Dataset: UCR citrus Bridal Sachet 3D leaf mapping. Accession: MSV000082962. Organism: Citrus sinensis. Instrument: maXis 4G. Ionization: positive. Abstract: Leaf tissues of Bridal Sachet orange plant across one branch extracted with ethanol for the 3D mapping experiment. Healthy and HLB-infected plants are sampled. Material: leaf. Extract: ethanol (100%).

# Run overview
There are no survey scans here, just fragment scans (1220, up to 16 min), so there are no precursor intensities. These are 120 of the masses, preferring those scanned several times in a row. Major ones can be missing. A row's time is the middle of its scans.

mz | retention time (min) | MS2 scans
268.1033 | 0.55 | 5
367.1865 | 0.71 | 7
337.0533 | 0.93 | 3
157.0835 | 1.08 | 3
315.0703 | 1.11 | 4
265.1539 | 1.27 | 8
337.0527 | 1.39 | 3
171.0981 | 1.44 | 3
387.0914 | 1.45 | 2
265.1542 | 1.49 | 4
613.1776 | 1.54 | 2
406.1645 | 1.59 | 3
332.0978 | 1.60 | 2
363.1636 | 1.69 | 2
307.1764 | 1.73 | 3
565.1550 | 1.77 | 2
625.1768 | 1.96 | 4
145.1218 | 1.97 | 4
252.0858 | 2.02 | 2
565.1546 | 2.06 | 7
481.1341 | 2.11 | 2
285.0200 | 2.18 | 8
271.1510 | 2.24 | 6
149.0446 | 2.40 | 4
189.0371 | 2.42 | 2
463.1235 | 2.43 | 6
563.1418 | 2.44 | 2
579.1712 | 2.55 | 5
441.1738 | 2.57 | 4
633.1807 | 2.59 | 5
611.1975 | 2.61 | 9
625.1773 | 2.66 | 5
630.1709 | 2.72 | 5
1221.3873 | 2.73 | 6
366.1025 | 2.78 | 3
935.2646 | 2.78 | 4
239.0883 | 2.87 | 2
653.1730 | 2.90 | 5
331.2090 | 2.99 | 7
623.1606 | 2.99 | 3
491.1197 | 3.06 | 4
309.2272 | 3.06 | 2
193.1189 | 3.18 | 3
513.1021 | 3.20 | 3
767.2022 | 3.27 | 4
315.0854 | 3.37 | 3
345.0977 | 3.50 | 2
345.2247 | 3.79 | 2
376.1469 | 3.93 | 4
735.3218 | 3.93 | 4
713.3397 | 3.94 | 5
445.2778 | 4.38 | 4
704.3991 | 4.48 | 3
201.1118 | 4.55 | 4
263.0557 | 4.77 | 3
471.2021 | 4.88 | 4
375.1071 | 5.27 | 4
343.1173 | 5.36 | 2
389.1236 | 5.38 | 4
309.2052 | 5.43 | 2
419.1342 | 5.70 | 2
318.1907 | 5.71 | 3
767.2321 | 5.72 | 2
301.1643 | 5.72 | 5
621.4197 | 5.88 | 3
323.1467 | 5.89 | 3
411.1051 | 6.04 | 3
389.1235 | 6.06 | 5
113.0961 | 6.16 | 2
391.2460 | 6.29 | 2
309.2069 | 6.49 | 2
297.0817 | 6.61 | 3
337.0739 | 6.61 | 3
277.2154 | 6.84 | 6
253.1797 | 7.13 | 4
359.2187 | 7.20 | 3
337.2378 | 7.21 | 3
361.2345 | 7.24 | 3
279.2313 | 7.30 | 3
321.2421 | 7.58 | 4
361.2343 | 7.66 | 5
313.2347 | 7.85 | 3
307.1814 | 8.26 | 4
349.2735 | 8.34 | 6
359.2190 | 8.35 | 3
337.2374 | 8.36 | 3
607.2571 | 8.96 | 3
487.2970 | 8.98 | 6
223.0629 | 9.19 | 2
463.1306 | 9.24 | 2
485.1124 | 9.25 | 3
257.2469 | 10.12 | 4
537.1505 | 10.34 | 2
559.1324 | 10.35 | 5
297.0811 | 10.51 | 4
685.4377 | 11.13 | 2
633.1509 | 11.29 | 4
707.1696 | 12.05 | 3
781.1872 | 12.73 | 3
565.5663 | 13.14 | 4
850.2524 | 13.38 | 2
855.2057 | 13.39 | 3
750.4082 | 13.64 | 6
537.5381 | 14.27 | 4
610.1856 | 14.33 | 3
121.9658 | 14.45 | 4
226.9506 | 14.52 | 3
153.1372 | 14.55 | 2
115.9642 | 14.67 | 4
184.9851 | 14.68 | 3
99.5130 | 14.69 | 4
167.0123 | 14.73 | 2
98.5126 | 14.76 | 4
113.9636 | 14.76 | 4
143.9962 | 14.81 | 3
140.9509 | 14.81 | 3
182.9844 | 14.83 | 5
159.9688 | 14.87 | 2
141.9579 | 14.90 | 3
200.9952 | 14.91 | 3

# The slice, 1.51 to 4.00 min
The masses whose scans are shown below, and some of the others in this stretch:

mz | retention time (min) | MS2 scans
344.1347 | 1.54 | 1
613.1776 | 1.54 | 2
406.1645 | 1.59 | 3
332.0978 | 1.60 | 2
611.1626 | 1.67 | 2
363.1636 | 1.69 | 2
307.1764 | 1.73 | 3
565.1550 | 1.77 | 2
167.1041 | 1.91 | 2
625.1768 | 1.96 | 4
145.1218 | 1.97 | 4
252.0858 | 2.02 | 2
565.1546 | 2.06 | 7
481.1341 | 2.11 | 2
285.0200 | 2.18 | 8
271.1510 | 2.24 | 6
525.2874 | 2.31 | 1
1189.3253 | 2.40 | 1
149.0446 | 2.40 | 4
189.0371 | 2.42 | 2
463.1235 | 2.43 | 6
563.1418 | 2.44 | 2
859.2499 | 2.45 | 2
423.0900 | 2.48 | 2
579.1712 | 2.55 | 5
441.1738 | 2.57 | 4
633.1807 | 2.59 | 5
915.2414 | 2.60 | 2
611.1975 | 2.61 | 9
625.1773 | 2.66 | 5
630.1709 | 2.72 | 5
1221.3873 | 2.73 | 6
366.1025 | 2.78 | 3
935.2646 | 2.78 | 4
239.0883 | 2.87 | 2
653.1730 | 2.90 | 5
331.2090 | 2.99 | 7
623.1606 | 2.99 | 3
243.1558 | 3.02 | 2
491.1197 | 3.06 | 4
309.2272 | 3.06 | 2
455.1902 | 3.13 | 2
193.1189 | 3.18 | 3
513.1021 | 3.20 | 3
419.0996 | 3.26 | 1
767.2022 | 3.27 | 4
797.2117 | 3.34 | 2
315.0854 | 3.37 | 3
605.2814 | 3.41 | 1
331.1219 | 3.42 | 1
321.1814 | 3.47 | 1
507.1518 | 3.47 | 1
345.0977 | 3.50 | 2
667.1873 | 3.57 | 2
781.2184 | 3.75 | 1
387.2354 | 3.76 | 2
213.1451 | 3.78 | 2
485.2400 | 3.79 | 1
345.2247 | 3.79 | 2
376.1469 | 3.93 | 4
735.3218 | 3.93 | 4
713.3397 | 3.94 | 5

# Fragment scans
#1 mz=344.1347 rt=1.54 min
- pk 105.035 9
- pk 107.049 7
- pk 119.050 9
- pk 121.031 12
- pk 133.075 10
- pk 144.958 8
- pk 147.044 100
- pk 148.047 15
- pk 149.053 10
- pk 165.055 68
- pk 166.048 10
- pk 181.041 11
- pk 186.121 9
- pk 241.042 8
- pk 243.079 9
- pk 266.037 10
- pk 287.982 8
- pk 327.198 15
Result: C15H22NO8+; most likely C15H18O8 as [M+NH4]+. No structure assigned.
Peak assignments:
  107.049: C7H7O+
  119.050: C8H7O+
  147.044: C9H7O2+
  165.055: C9H9O3+
  166.048: C8H8NO3+

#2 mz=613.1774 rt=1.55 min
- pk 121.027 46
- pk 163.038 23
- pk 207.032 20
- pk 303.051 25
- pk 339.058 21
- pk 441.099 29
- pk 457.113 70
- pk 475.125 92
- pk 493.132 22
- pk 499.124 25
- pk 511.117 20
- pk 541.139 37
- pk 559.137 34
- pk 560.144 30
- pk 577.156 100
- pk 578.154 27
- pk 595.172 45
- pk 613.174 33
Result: Best ion formula, uncertain: C27H33O16+.
Peak assignments:
  121.027: C7H5O2+
  163.038: C9H7O3+
  303.051: C15H11O7+
  339.058: C11H15O12+
  441.099: C19H21O12+
  457.113: C16H25O15+
  493.132: C23H25O12+
  511.117: C26H23O11+
  577.156: C27H29O14+ loss of 2 H2O
  613.174: C27H33O16+ (precursor)
Possible structures for C27H32O16 [M+H]+ (probability):
  32% O=C(CC(=O)c1c(O)c(C2OC(CO)C(O)C(O)C2O)c(O)c(C2OC(CO)C(O)C(O)C2O)c1O)c1ccc(O)cc1
  68% something else

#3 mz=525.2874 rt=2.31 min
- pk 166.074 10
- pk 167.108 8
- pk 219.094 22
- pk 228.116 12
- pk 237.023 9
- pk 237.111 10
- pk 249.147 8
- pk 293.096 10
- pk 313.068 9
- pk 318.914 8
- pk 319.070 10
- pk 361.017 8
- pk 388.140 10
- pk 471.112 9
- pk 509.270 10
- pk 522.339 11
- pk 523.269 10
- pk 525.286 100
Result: Best ion formula, uncertain: C22H46NaO12+. This ion alone may not settle the call.

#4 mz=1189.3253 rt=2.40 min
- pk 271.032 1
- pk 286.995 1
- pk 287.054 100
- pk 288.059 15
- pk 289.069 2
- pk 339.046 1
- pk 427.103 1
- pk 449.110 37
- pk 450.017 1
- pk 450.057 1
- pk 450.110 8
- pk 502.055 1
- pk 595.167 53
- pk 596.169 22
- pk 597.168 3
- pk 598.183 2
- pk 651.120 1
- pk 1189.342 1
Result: Best ion formula, uncertain: C54H61O30+. Class: Flavonoids.
Peak assignments:
  287.054: C15H11O6+

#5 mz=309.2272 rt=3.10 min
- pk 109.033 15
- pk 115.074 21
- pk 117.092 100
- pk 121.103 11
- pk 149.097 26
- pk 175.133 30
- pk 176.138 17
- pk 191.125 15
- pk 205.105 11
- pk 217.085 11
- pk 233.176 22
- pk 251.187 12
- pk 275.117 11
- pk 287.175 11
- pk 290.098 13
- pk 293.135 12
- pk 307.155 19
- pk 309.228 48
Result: C15H33O6+; most likely C15H32O6 as [M+H]+. No structure assigned. A better scan would help confirm this.
Peak assignments:
  115.074: C6H11O2+
  117.092: C6H13O2+
  149.097: C10H13O+
  175.133: C9H19O3+
  191.125: C9H19O4+
  233.176: C12H25O4+ loss of C3H8O2
  309.228: C15H33O6+ (precursor)
Possible structures for C15H32O6 [M+H]+ (probability):
  22% PPG (5), CC(O)COC(C)COC(C)COC(C)COC(C)CO
  6% CC(O)COC(C)COCC(C)OCC(C)OCC(C)O
  4% OCCCOCCCOCCCOCCCOCCCO
  68% something else

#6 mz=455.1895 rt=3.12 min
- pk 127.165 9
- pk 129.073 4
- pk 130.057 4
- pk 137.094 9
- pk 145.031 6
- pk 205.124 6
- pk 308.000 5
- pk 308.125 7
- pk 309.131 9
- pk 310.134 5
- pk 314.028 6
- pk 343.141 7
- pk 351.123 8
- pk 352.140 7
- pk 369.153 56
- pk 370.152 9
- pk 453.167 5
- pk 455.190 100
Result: C20H32NaO10+; most likely C20H32O10 as [M+Na]+. No structure assigned. A better scan would help confirm this.
Peak assignments:
  137.094: C7H14NaO+
  351.123: C12H24NaO10+
  455.190: C20H32NaO10+ (precursor)

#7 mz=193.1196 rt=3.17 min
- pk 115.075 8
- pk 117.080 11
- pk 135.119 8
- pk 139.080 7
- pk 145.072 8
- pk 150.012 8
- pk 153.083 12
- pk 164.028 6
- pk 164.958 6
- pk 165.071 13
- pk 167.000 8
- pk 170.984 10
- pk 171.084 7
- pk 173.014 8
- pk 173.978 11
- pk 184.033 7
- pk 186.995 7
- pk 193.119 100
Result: The ion is C10H18NaO2+. This ion alone may not settle the call.

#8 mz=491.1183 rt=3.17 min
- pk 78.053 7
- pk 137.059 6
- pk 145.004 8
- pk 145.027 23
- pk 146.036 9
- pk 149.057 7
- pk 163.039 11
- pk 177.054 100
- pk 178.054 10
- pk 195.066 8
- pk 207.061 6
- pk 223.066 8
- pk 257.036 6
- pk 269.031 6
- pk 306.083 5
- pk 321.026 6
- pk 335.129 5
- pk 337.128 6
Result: Best ion formula, uncertain: C23H23O12+.
Peak assignments:
  137.059: C8H9O2+
  145.027: C9H5O2+
  163.039: C9H7O3+
  177.054: C10H9O3+
  195.066: C10H11O4+
  335.129: C21H19O4+

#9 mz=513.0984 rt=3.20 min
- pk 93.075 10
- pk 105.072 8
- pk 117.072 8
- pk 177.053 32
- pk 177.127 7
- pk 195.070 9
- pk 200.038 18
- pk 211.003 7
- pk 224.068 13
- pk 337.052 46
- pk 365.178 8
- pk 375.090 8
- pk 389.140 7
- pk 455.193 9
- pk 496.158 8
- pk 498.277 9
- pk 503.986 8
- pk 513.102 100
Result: Best ion formula, uncertain: C23H22NaO12+.

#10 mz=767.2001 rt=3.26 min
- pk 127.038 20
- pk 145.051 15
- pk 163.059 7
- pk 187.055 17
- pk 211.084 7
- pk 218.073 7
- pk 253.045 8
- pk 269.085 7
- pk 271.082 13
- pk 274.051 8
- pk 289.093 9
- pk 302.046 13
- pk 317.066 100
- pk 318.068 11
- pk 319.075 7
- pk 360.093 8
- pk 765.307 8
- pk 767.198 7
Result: Best ion formula, uncertain: C34H39O20+.
Peak assignments:
  127.038: C6H7O3+
  163.059: C6H11O5+
  269.085: C9H17O9+
  271.082: C12H15O7+
  289.093: C12H17O8+
  317.066: C16H13O7+
  767.198: C34H39O20+ (precursor)

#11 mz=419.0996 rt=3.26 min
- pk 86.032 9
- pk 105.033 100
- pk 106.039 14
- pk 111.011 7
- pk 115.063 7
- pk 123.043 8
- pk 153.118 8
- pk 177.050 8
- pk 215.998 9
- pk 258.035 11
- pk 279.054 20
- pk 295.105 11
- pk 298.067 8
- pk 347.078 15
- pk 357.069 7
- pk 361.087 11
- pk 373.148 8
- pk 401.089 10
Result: The ion is C20H19O10+. Class: Organooxygen compounds. A better scan would help confirm this.
Peak assignments:
  105.033: C7H5O+
  123.043: C7H7O2+
  347.078: C17H15O8+ loss of C3H4O2
  361.087: C18H17O8+ loss of C2H2O2
  401.089: C20H17O9+ loss of H2O

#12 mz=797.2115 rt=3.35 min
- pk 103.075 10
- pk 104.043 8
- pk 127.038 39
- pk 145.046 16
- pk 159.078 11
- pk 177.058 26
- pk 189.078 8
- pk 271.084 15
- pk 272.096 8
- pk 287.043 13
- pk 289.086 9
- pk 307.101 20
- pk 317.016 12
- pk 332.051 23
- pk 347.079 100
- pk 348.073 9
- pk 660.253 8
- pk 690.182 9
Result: C35H41O21+; most likely C35H40O21 as [M+H]+. No structure assigned. Class: Saccharolipids. A better scan would help confirm this.
Peak assignments:
  103.075: C5H11O2+
  127.038: C6H7O3+
  289.086: C19H13O3+
  307.101: C12H19O9+
  347.079: C10H19O13+

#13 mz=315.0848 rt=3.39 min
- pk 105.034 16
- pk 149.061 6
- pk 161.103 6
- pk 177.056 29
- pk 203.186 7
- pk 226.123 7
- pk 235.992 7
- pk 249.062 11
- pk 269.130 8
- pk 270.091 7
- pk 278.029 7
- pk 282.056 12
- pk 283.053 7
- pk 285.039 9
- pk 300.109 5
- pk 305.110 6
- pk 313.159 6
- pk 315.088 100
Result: Best ion formula, uncertain: C17H15O6+. A better scan would help confirm this.

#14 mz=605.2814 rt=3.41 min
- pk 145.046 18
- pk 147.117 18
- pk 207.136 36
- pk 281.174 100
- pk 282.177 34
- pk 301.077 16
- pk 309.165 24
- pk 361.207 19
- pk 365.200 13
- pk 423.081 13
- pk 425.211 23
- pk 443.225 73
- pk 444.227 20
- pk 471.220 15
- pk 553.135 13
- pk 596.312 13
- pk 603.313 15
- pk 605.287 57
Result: Neutral losses: C6H10O5 to 443.225, C12H20O10 to 281.174.

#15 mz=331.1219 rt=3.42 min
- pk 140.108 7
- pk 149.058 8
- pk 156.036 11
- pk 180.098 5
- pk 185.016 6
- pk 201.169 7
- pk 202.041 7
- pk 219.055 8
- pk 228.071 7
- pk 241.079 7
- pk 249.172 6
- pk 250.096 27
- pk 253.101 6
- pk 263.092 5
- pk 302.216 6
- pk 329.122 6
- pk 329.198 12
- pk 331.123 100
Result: Best ion formula, uncertain: C16H19N4O2S+. This ion alone may not settle the call.
Peak assignments:
  241.079: C14H13N2S+ loss of C2H6N2O2
  250.096: C15H12N3O+
  253.101: C12H17N2O2S+ loss of C4H2N2
  263.092: C15H11N4O+
  331.123: C16H19N4O2S+ (precursor)

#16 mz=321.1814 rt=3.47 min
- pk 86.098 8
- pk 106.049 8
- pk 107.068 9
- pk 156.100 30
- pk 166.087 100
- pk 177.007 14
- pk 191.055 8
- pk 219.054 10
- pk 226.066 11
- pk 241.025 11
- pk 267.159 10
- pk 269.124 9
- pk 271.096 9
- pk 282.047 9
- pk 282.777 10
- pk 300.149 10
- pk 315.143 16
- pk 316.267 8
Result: Best ion formula, uncertain: C17H25N2O4+. A better scan would help confirm this.

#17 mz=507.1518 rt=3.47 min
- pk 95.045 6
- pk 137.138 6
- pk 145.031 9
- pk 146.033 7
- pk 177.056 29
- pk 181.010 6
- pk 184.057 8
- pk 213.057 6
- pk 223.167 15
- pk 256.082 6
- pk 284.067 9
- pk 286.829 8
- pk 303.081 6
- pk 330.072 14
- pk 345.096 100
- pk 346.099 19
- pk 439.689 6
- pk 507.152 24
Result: C24H27O12+; most likely C24H26O12 as [M+H]+. No structure assigned.
Peak assignments:
  177.056: C10H9O3+
  345.096: C18H17O7+
  507.152: C24H27O12+ (precursor)

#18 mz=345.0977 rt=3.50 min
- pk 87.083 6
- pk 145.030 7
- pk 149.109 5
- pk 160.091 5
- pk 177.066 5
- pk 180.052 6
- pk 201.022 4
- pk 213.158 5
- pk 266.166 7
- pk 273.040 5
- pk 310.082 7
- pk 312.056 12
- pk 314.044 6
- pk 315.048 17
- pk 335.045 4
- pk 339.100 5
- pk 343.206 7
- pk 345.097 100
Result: Best ion formula, uncertain: C18H17O7+.

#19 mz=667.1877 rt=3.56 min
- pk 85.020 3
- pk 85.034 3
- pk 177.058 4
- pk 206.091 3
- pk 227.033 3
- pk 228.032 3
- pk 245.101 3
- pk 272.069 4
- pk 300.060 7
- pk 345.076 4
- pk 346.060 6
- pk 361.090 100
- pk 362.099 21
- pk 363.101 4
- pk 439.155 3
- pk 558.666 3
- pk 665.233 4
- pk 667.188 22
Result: C30H35O17+; most likely C30H34O17 as [M+H]+. No structure assigned.
Peak assignments:
  361.090: C18H17O8+
  667.188: C30H35O17+ (precursor)
Possible structures for C30H34O17 [M+H]+ (probability):
  13% COc1cc(-c2cc(=O)c3c(O)c(OC)c(OC4OC(COC(=O)CC(C)(O)CC(=O)O)C(O)C(O)C4O)c(OC)c3o2)ccc1O
  9% COc1cc(-c2cc(=O)c3c(O)c(OC)c(O)c(OC)c3o2)ccc1OC1OC(COC(=O)CC(C)(O)CC(=O)O)C(O)C(O)C1O
  7% COc1cc(-c2cc(=O)c3c(O)c(OC)c(OC4OC(COC(=O)CC(C)(O)CC(=O)O)C(O)C(O)C4O)cc3o2)cc(OC)c1O (in silico)
  71% something else

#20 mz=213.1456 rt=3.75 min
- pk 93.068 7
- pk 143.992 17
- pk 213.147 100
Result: The ion is C10H22NaO3+. This ion alone may not settle the call.

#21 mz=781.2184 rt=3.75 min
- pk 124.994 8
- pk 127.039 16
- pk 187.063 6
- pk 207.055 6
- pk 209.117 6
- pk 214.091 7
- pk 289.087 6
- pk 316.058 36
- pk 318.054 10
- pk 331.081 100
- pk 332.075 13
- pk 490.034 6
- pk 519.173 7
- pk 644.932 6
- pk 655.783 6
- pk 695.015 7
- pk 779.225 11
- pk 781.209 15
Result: Best ion formula, uncertain: C35H41O20+. A better scan would help confirm this.
Peak assignments:
  127.039: C6H7O3+
  209.117: C12H17O3+
  289.087: C19H13O3+
  331.081: C17H15O7+
  519.173: C22H31O14+
  781.209: C35H41O20+ (precursor)

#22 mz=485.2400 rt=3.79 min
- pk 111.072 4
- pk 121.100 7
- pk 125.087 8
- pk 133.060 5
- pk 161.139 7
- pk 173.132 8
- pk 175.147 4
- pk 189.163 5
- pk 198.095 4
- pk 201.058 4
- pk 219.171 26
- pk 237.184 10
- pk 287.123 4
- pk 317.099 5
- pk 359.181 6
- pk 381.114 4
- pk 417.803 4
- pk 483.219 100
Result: Best ion formula, uncertain: C24H37O10+. A better scan would help confirm this.

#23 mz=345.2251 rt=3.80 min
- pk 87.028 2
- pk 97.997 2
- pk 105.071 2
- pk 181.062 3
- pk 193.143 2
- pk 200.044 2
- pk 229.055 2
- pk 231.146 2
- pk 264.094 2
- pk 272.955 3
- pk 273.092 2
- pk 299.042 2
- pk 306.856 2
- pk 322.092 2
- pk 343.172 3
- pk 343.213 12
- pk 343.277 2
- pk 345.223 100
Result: The ion is C16H34NaO6+. This ion alone may not settle the call.

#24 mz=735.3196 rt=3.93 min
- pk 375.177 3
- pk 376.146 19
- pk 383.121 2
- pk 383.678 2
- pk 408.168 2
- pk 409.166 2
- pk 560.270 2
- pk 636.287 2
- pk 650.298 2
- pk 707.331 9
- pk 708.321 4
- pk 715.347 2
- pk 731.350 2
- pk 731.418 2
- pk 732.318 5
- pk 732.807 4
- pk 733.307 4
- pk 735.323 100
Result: Tentatively Citrusin II, CC1NC(=O)C2CCCN2C(=O)CNC(=O)CNC(=O)C(Cc2c[nH]c3ccccc23)NC(=O)C(Cc2ccccc2)NC(=O)C2CCCN2C1=O or a related isomer (C37H44N8O7, [M+Na]+). A better scan would help confirm this.
Peak assignments:
  707.331: C36H44N8NaO6+ loss of CO
  735.323: C37H44N8NaO7+ (precursor)

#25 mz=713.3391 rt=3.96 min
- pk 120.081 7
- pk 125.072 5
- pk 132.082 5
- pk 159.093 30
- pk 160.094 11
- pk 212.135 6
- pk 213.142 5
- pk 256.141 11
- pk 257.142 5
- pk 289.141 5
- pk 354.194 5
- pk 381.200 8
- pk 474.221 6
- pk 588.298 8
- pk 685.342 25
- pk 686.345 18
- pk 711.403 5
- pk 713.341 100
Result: Elutes with scan 24, and together they fit one molecule, C37H44N8O7, as [M+Na]+ there and [M+H]+ here. The ion is then C37H45N8O7+.
Peak assignments:
  120.081: C8H10N+
  125.072: C6H9N2O+
  212.135: C5H18N5O4+
  685.342: C36H45N8O6+ loss of CO
  713.341: C37H45N8O7+ (precursor)
Possible structures for C37H44N8O7 [M+H]+ (probability):
  19% CC1NC(=O)CNC(=O)CNC(=O)C(Cc2ccccc2)NC(=O)C(Cc2c[nH]c3ccccc23)NC(=O)C2CCCN2C(=O)C2CCCN2C1=O (in silico)
  81% something else

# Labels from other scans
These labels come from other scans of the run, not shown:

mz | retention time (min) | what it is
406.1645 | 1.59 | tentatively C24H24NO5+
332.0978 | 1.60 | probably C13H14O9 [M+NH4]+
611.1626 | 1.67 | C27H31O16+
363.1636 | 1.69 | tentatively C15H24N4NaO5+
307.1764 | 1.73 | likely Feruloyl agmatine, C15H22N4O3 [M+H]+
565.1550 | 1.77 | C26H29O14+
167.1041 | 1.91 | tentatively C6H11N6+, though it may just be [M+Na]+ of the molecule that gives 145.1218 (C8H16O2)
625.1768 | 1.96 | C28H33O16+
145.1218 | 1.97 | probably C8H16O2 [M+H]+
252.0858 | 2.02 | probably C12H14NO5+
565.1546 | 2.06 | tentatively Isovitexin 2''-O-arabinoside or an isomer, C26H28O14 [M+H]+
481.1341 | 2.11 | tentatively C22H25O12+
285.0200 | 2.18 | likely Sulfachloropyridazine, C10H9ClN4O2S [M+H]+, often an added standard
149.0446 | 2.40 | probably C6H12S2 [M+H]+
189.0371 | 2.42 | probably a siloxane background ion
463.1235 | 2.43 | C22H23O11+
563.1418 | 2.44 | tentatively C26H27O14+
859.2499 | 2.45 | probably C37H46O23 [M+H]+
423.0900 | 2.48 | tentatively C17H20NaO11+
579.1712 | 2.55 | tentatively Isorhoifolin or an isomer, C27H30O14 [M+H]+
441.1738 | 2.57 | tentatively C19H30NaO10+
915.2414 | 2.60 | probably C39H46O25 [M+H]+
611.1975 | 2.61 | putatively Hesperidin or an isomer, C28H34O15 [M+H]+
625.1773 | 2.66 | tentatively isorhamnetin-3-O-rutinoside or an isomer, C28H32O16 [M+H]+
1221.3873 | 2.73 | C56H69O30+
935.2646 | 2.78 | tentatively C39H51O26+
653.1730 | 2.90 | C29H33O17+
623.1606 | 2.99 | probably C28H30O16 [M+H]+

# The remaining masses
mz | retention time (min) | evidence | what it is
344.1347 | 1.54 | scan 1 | probably C15H18O8 [M+NH4]+
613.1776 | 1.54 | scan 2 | tentatively C27H33O16+
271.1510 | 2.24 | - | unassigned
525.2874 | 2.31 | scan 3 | tentatively C22H46NaO12+
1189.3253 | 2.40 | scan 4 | tentatively C54H61O30+
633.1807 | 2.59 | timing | probably [M+Na]+ of the molecule that gives 611.1975 (putatively Hesperidin or an isomer)
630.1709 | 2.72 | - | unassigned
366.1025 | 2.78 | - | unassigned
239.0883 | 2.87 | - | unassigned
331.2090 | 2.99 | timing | probably [M+Na]+ of the molecule that gives 309.2272 (C15H32O6)
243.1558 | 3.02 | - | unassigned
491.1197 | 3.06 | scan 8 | tentatively C23H23O12+
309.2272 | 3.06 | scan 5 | probably C15H32O6 [M+H]+
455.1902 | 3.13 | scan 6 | probably C20H32O10 [M+Na]+
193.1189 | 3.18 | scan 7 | probably C10H18NaO2+
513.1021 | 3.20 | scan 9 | tentatively C23H22NaO12+
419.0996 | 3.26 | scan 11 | probably C20H19O10+
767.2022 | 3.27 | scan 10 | tentatively C34H39O20+
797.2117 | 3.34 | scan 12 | probably C35H40O21 [M+H]+
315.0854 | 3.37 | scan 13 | tentatively C17H15O6+
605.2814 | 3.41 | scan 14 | unassigned
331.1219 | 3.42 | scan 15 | tentatively C16H19N4O2S+
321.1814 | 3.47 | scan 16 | tentatively C17H25N2O4+
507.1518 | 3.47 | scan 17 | probably C24H26O12 [M+H]+
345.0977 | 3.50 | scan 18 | tentatively C18H17O7+
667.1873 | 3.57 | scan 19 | probably C30H34O17 [M+H]+
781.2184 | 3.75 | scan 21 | tentatively C35H41O20+
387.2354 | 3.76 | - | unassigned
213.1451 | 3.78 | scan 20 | probably C10H22NaO3+
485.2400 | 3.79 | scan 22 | tentatively C24H37O10+
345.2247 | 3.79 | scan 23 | probably C16H34NaO6+
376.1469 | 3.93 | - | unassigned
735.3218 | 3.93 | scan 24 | tentatively Citrusin II or an isomer, C37H44N8O7 [M+Na]+
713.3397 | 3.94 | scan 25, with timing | probably [M+H]+ of the molecule that gives 735.3218 (tentatively Citrusin II or an isomer)

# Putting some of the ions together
- At 2.61 min, 2 masses probably come from one molecule, putatively Hesperidin or an isomer (C28H34O15): 611.1975 [M+H]+ and 633.1807 [M+Na]+.
- At 3.06 min, 2 masses probably come from one molecule, C15H32O6: 309.2272 [M+H]+ and 331.2090 [M+Na]+.
- At 3.93 min, 2 masses probably come from one molecule, tentatively Citrusin II or an isomer (C37H44N8O7): 735.3218 [M+Na]+ and 713.3397 [M+H]+.